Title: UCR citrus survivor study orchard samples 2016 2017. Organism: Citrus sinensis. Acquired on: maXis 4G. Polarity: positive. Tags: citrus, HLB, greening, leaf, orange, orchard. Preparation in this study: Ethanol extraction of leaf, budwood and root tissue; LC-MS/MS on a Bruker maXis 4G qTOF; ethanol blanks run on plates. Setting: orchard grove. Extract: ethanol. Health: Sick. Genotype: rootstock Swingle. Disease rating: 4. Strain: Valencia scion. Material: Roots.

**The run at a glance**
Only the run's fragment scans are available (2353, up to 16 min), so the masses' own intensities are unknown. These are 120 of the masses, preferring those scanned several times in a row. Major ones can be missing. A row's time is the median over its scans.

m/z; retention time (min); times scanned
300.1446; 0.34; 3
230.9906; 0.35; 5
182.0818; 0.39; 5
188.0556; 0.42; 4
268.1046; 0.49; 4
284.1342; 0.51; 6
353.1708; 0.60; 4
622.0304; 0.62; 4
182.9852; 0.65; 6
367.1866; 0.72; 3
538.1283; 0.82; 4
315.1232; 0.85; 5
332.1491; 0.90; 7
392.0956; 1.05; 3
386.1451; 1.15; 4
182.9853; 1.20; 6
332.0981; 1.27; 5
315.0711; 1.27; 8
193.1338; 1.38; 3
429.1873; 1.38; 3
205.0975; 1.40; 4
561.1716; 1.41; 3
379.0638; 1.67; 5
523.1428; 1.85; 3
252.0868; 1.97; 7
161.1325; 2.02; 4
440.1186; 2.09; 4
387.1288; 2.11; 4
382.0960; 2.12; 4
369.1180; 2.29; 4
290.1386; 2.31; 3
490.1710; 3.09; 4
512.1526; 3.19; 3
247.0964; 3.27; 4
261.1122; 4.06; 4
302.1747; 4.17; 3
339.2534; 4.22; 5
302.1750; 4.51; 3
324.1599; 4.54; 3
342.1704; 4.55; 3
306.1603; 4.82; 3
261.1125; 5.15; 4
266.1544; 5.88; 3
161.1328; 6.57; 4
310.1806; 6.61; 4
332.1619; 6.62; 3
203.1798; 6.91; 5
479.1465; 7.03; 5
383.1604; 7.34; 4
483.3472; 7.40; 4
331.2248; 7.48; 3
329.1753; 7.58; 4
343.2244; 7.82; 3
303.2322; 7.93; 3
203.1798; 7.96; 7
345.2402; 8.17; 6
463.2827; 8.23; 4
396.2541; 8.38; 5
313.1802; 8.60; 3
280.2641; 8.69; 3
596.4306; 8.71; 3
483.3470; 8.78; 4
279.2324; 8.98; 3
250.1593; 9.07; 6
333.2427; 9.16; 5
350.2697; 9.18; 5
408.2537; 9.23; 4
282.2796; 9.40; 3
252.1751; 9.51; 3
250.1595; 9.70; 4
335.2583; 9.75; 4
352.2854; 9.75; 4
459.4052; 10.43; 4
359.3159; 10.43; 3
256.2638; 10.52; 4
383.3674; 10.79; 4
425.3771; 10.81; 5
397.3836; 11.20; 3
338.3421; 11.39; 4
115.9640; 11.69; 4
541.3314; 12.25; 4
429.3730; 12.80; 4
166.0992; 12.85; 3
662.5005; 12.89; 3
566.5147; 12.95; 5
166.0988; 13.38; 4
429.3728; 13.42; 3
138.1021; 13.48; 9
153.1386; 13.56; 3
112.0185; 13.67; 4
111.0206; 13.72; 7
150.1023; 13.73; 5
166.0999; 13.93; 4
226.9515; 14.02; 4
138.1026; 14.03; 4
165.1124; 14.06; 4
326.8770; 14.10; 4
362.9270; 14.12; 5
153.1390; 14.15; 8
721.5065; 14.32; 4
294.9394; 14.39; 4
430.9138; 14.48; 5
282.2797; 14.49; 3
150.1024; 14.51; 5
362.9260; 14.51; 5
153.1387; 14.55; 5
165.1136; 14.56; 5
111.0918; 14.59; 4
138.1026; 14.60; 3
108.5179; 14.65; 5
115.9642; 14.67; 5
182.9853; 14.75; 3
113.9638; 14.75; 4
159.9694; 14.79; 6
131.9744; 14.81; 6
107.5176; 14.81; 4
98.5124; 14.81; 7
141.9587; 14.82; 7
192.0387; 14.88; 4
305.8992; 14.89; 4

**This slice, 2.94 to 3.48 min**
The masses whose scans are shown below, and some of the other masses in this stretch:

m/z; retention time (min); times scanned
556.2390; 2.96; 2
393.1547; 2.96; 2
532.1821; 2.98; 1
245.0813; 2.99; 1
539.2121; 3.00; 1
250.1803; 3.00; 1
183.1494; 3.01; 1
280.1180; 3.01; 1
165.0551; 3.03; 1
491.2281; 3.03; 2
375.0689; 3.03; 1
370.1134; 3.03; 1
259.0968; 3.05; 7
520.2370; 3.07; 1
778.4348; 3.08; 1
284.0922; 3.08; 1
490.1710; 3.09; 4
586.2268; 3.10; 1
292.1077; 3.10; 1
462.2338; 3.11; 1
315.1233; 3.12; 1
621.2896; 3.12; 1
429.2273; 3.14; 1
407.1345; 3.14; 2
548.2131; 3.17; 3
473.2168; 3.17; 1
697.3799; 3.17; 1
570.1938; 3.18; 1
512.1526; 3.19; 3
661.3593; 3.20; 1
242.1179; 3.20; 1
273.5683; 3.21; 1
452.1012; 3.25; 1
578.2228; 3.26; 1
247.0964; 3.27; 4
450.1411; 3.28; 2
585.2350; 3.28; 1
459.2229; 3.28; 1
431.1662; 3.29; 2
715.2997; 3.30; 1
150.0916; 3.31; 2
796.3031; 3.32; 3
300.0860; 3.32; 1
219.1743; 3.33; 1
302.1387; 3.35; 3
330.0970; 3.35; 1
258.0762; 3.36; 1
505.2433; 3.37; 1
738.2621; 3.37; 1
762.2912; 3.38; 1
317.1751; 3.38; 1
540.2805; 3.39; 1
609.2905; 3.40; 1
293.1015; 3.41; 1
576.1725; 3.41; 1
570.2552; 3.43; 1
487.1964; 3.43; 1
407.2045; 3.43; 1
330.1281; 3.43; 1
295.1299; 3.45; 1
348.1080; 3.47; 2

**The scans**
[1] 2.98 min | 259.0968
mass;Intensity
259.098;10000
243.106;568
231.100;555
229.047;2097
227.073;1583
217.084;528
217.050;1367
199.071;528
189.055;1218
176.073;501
Ion formula probably C15H15O4+.

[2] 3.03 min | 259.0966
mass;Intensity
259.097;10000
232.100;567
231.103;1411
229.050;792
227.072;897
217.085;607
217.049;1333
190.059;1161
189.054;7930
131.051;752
Likely formula C15H14O4 ([M+H]+, ion C15H15O4+).

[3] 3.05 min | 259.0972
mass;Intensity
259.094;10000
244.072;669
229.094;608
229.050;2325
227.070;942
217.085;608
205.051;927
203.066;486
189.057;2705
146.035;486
No confident formula. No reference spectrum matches.

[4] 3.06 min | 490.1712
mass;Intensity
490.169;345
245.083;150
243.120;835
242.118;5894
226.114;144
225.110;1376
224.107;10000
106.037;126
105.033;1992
Ion formula probably C24H28NO10+.
Assigned peaks: m/z 105.033 C7H5O+; m/z 224.107 C15H14NO+; m/z 242.118 C15H16NO2+; m/z 490.169 C24H28NO10+ (precursor)

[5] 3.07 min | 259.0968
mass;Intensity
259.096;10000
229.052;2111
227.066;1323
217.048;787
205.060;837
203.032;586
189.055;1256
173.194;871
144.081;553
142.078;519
Ion formula probably C15H15O4+.

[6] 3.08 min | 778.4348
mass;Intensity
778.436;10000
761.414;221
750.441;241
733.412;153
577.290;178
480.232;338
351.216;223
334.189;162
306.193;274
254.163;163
Precursor loses CO to 750.441, CH3NO to 733.412. No confident formula. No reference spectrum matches.

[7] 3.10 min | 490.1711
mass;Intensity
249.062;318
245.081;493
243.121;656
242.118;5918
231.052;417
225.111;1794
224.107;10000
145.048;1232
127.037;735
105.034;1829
Ion formula probably C24H28NO10+.
Assigned peaks: m/z 105.034 C7H5O+; m/z 224.107 C15H14NO+; m/z 242.118 C15H16NO2+; m/z 245.081 C14H13O4+

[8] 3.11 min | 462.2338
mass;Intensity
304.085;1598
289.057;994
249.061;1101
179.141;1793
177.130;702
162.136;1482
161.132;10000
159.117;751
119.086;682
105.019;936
Ion formula probably C21H36NO10+.
Assigned peaks: m/z 105.019 C3H5O4+; m/z 119.086 C9H11+; m/z 159.117 C12H15+; m/z 161.132 C12H17+; m/z 249.061 C9H13O8+; m/z 289.057 C11H13O9+

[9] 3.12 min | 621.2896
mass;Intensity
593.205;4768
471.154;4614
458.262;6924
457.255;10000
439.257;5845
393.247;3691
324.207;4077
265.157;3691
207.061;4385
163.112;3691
Small ions: 163.112 C11H15O+. No confident formula. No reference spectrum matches.

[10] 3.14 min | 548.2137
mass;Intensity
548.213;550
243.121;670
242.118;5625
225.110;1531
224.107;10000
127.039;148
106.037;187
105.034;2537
Ion formula probably C27H34NO11+. This scan alone may not settle the call.
Assigned peaks: m/z 105.034 C7H5O+; m/z 224.107 C15H14NO+; m/z 242.118 C15H16NO2+; m/z 548.213 C27H34NO11+ (precursor)
Structure candidates for C27H33NO11 [M+H]+, most likely first: C=Cc1ccc(C=Nc2ccc(OC3OC(CO)C(OC4OC(CO)C(O)C(O)C4O)C(O)C3O)cc2)cc1 (12%); something else (88%)

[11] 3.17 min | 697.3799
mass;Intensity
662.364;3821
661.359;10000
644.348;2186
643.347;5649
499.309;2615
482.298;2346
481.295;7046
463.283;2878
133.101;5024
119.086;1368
Ion formula probably C36H57O13+. This scan alone may not settle the call.
Assigned peaks: m/z 119.086 C9H11+; m/z 133.101 C10H13+; m/z 643.347 C36H51O10+; m/z 661.359 C36H53O11+

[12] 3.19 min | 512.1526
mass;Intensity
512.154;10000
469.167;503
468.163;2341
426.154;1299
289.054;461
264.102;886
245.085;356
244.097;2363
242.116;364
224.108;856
Likely formula C24H27NO10 ([M+Na]+, ion C24H27NNaO10+).
Assigned peaks: m/z 224.108 C15H14NO+; m/z 242.116 C13H17NNaO2+; m/z 244.097 C14H14NO3+; m/z 264.102 C17H14NO2+; m/z 289.054 C9H14NaO9+; m/z 468.163 C23H27NNaO8+; m/z 512.154 C24H27NNaO10+ (precursor)

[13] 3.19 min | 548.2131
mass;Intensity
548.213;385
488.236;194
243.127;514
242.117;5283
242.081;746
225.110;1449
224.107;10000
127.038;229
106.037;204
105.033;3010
Ion formula probably C27H34NO11+. This scan alone may not settle the call.
Assigned peaks: m/z 105.033 C7H5O+; m/z 224.107 C15H14NO+; m/z 242.081 C14H12NO3+; m/z 242.117 C15H16NO2+; m/z 548.213 C27H34NO11+ (precursor)
Structure candidates for C27H33NO11 [M+H]+, most likely first: C=Cc1ccc(C=Nc2ccc(OC3OC(CO)C(OC4OC(CO)C(O)C(O)C4O)C(O)C3O)cc2)cc1 (12%); something else (88%)

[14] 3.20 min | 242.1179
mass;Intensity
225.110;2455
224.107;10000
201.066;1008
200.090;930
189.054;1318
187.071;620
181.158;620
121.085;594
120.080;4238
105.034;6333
Likely formula C15H15NO2 ([M+H]+, ion C15H16NO2+).
Assigned peaks: m/z 105.034 C7H5O+; m/z 120.080 C8H10N+; m/z 224.107 C15H14NO+
Structure candidates for C15H15NO2 [M+H]+, most likely first: Mefenamic acid, Cc1cccc(Nc2ccccc2C(=O)O)c1C (43%); Benzamide, N-[(2S)-2-hydroxy-2-phenylethyl]-, O=C(NCC(O)c1ccccc1)c1ccccc1 (4%); something else (53%)

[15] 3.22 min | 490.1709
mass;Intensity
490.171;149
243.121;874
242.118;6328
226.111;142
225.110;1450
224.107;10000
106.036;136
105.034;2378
Ion formula probably C24H28NO10+.
Assigned peaks: m/z 105.034 C7H5O+; m/z 224.107 C15H14NO+; m/z 242.118 C15H16NO2+; m/z 490.171 C24H28NO10+ (precursor)

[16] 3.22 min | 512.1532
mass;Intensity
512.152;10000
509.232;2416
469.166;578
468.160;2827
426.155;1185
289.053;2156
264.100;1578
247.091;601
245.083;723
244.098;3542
Likely formula C24H27NO10 ([M+Na]+, ion C24H27NNaO10+). This scan alone may not settle the call.
Assigned peaks: m/z 244.098 C14H14NO3+; m/z 245.083 C17H11NO+•; m/z 264.100 C15H15NNaO2+; m/z 289.053 C9H14NaO9+; m/z 426.155 C23H24NO7+; m/z 512.152 C24H27NNaO10+ (precursor)

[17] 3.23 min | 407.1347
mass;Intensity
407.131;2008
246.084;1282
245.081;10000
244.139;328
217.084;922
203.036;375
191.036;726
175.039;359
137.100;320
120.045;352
Likely formula C20H22O9 ([M+H]+, ion C20H23O9+).
Assigned peaks: m/z 245.081 C14H13O4+; m/z 407.131 C20H23O9+ (precursor)

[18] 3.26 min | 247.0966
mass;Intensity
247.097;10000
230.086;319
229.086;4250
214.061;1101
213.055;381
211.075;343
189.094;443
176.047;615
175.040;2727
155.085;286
[M+H]+ of C14H14O4; best candidate, uncertain: Marmesin, CC(C)(O)C1Cc2cc3ccc(=O)oc3cc2O1. Likely class: Coumarins and derivatives.
Assigned peaks: m/z 175.040 C10H7O3+; m/z 176.047 C10H8O3+•; m/z 211.075 C14H11O2+; m/z 213.055 C13H9O3+; m/z 229.086 C14H13O3+; m/z 247.097 C14H15O4+ (precursor)
Structure candidates for C14H14O4 [M+H]+, most likely first: Marmesin, CC(C)(O)C1Cc2cc3ccc(=O)oc3cc2O1 (62%); Aegelinol, CC1(C)Oc2cc3oc(=O)ccc3cc2CC1O (9%); CC(C)(O)C1COc2cc3oc(=O)ccc3cc21 (3%); something else (26%)

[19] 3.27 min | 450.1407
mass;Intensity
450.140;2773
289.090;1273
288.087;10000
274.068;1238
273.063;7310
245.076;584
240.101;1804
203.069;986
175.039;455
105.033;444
Likely formula C21H23NO10 ([M+H]+, ion C21H24NO10+).
Assigned peaks: m/z 175.039 C10H7O3+; m/z 240.101 C15H14NO2+; m/z 273.063 C14H11NO5+•; m/z 288.087 C15H14NO5+; m/z 450.140 C21H24NO10+ (precursor)

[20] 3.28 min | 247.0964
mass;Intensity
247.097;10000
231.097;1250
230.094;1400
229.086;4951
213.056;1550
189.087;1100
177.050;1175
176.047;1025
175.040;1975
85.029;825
Likely formula C14H14O4 ([M+H]+, ion C14H15O4+).

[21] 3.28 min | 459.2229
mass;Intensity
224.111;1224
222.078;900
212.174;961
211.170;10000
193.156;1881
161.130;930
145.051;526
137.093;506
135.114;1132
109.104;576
Likely formula C22H34O10 ([M+H]+, ion C22H35O10+).
Assigned peaks: m/z 211.170 C13H23O2+
Structure candidates for C22H34O10 [M+H]+, most likely first: CC1=CC(=O)CC(C)(C)C1CCC(C)OC1OC(COC(=O)CC(=O)O)C(O)C(O)C1O (29%); something else (71%)

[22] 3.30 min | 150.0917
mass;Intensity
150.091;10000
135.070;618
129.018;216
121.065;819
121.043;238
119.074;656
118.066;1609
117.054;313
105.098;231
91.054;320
Ion formula probably C9H12NO+. The call may need more than this one scan.
Assigned peaks: m/z 91.054 C7H7+; m/z 118.066 C8H8N+; m/z 119.074 C8H9N+•; m/z 121.065 C8H9O+; m/z 150.091 C9H12NO+ (precursor)
Structure candidates for C9H13NO2 [M+H-H2O]+, most likely first: 2-amino-1-(4-methoxyphenyl)ethan-1-ol, COc1ccc(C(O)CN)cc1 (36%); something else (64%)

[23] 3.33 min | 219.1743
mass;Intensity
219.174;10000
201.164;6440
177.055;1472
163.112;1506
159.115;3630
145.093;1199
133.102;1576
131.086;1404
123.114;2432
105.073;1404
Composition C15H23O+; not identified further.

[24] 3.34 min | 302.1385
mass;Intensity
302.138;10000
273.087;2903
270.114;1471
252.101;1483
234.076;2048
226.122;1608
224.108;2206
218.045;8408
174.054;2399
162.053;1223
Likely formula C17H19NO4 ([M+H]+, ion C17H20NO4+).
Assigned peaks: m/z 174.054 C10H8NO2+; m/z 218.045 C11H8NO4+; m/z 224.108 C15H14NO+; m/z 226.122 C15H16NO+; m/z 234.076 C12H12NO4+; m/z 270.114 C16H16NO3+; m/z 302.138 C17H20NO4+ (precursor)

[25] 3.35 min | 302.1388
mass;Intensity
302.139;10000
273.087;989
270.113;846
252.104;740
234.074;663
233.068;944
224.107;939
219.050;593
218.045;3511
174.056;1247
Likely formula C17H19NO4 ([M+H]+, ion C17H20NO4+).
Assigned peaks: m/z 174.056 C10H8NO2+; m/z 218.045 C11H8NO4+; m/z 224.107 C15H14NO+; m/z 233.068 C12H11NO4+•; m/z 270.113 C16H16NO3+; m/z 302.139 C17H20NO4+ (precursor)

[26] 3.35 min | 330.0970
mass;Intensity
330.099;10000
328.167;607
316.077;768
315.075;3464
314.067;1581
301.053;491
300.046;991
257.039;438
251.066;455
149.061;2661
Ion formula probably C17H16NO6+. This scan alone may not settle the call.
Assigned peaks: m/z 149.061 C9H9O2+; m/z 314.067 C16H12NO6+; m/z 315.075 C16H13NO6+•; m/z 330.099 C17H16NO6+ (precursor)

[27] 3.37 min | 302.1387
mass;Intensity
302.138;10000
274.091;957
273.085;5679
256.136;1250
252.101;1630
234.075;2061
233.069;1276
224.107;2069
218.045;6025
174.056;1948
Likely formula C17H19NO4 ([M+H]+, ion C17H20NO4+).
Assigned peaks: m/z 174.056 C10H8NO2+; m/z 218.045 C11H8NO4+; m/z 224.107 C15H14NO+; m/z 233.069 C12H11NO4+•; m/z 302.138 C17H20NO4+ (precursor)

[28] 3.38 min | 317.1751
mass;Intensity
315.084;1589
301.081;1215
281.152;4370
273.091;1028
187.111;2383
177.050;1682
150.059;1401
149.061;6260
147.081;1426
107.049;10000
Ion formula probably C19H25O4+.
Assigned peaks: m/z 107.049 C7H7O+; m/z 147.081 C10H11O+; m/z 149.061 C9H9O2+

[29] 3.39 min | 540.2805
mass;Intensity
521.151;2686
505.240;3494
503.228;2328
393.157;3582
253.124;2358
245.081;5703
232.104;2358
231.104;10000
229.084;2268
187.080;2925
Ion formula probably C27H42NO10+.

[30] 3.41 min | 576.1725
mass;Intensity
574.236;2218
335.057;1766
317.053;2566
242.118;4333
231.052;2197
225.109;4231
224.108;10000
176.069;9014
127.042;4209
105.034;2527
Likely formula C27H29NO13 ([M+H]+, ion C27H30NO13+). This scan alone may not settle the call.
Assigned peaks: m/z 105.034 C7H5O+; m/z 127.042 C9H5N+•; m/z 224.108 C15H14NO+; m/z 231.052 C12H9NO4+•; m/z 242.118 C15H16NO2+; m/z 317.053 C15H11NO7+•

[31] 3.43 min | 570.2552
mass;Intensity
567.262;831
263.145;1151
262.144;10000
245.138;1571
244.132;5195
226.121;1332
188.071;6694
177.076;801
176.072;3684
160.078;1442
Likely formula C27H39NO12 ([M+H]+, ion C27H40NO12+).
Assigned peaks: m/z 176.072 C10H10NO2+; m/z 188.071 C11H10NO2+; m/z 262.144 C15H20NO3+

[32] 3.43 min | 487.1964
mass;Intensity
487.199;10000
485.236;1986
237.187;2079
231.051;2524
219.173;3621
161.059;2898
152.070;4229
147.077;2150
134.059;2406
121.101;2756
Small ions: 121.101 C9H13+. No confident formula. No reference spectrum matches.

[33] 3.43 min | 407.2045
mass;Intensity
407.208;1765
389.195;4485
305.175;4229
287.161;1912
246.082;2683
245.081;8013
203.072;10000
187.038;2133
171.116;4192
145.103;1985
Precursor loses H2O to 389.195. No confident formula. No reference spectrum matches.

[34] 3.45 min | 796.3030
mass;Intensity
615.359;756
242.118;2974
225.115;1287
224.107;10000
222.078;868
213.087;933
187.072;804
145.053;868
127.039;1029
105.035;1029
Small ions: 127.039 C6H7O3+. No confident formula. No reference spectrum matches.

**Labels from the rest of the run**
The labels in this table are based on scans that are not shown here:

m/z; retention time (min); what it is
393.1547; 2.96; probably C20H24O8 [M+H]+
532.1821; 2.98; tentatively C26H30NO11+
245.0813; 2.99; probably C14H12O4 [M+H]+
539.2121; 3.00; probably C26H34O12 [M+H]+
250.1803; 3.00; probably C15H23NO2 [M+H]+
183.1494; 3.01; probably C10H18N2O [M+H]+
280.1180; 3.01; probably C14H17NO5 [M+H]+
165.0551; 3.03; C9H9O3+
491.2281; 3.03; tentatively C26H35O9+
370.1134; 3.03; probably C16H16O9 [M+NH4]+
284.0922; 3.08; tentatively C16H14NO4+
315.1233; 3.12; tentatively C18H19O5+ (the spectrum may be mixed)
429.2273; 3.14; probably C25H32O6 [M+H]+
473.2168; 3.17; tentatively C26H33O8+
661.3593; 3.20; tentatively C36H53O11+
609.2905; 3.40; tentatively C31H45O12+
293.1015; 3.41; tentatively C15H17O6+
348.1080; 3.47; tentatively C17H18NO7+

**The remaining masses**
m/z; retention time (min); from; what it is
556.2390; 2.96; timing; probably [M+NH4]+ of the molecule that gives 539.2121 (C26H34O12)
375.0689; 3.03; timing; probably [M+Na]+ of the molecule that gives 370.1134 (C16H16O9)
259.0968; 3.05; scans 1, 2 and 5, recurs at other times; probably C15H14O4 [M+H]+ (perhaps background, or a peak's tail)
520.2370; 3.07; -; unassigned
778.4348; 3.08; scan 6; unassigned
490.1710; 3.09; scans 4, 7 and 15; tentatively C24H28NO10+
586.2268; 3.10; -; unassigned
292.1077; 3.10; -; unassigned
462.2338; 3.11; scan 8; tentatively C21H36NO10+
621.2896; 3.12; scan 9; unassigned
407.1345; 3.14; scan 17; probably C20H22O9 [M+H]+
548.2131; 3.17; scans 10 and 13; tentatively C27H34NO11+
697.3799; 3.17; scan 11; tentatively C36H57O13+
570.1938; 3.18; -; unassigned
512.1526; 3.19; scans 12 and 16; probably C24H27NO10 [M+Na]+
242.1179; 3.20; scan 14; probably C15H15NO2 [M+H]+
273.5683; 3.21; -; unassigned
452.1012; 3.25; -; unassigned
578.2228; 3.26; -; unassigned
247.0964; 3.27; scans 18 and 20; tentatively Marmesin, C14H14O4 [M+H]+
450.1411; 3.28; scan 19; probably C21H23NO10 [M+H]+
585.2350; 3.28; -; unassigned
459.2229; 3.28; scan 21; probably C22H34O10 [M+H]+
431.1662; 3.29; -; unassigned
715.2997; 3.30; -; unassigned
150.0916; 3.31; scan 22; tentatively C9H12NO+
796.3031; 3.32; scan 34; unassigned
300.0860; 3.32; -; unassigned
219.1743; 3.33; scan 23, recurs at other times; probably C15H23O+ (perhaps background, or a peak's tail)
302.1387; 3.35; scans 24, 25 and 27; probably C17H19NO4 [M+H]+
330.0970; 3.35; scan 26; tentatively C17H16NO6+
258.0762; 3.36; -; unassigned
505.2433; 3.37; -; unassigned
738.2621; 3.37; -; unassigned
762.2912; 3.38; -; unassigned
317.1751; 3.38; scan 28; tentatively C19H25O4+
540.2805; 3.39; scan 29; tentatively C27H42NO10+
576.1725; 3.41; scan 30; probably C27H29NO13 [M+H]+
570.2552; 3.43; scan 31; probably C27H39NO12 [M+H]+
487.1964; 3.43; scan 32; unassigned
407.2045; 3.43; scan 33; unassigned
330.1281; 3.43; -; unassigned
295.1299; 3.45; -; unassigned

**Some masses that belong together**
- At 3.00 min, 2 masses probably come from one molecule, C26H34O12: 539.2121 [M+H]+ and 556.2390 [M+NH4]+.
- At 3.03 min, 2 masses probably come from one molecule, C16H16O9: 370.1134 [M+NH4]+ and 375.0689 [M+Na]+.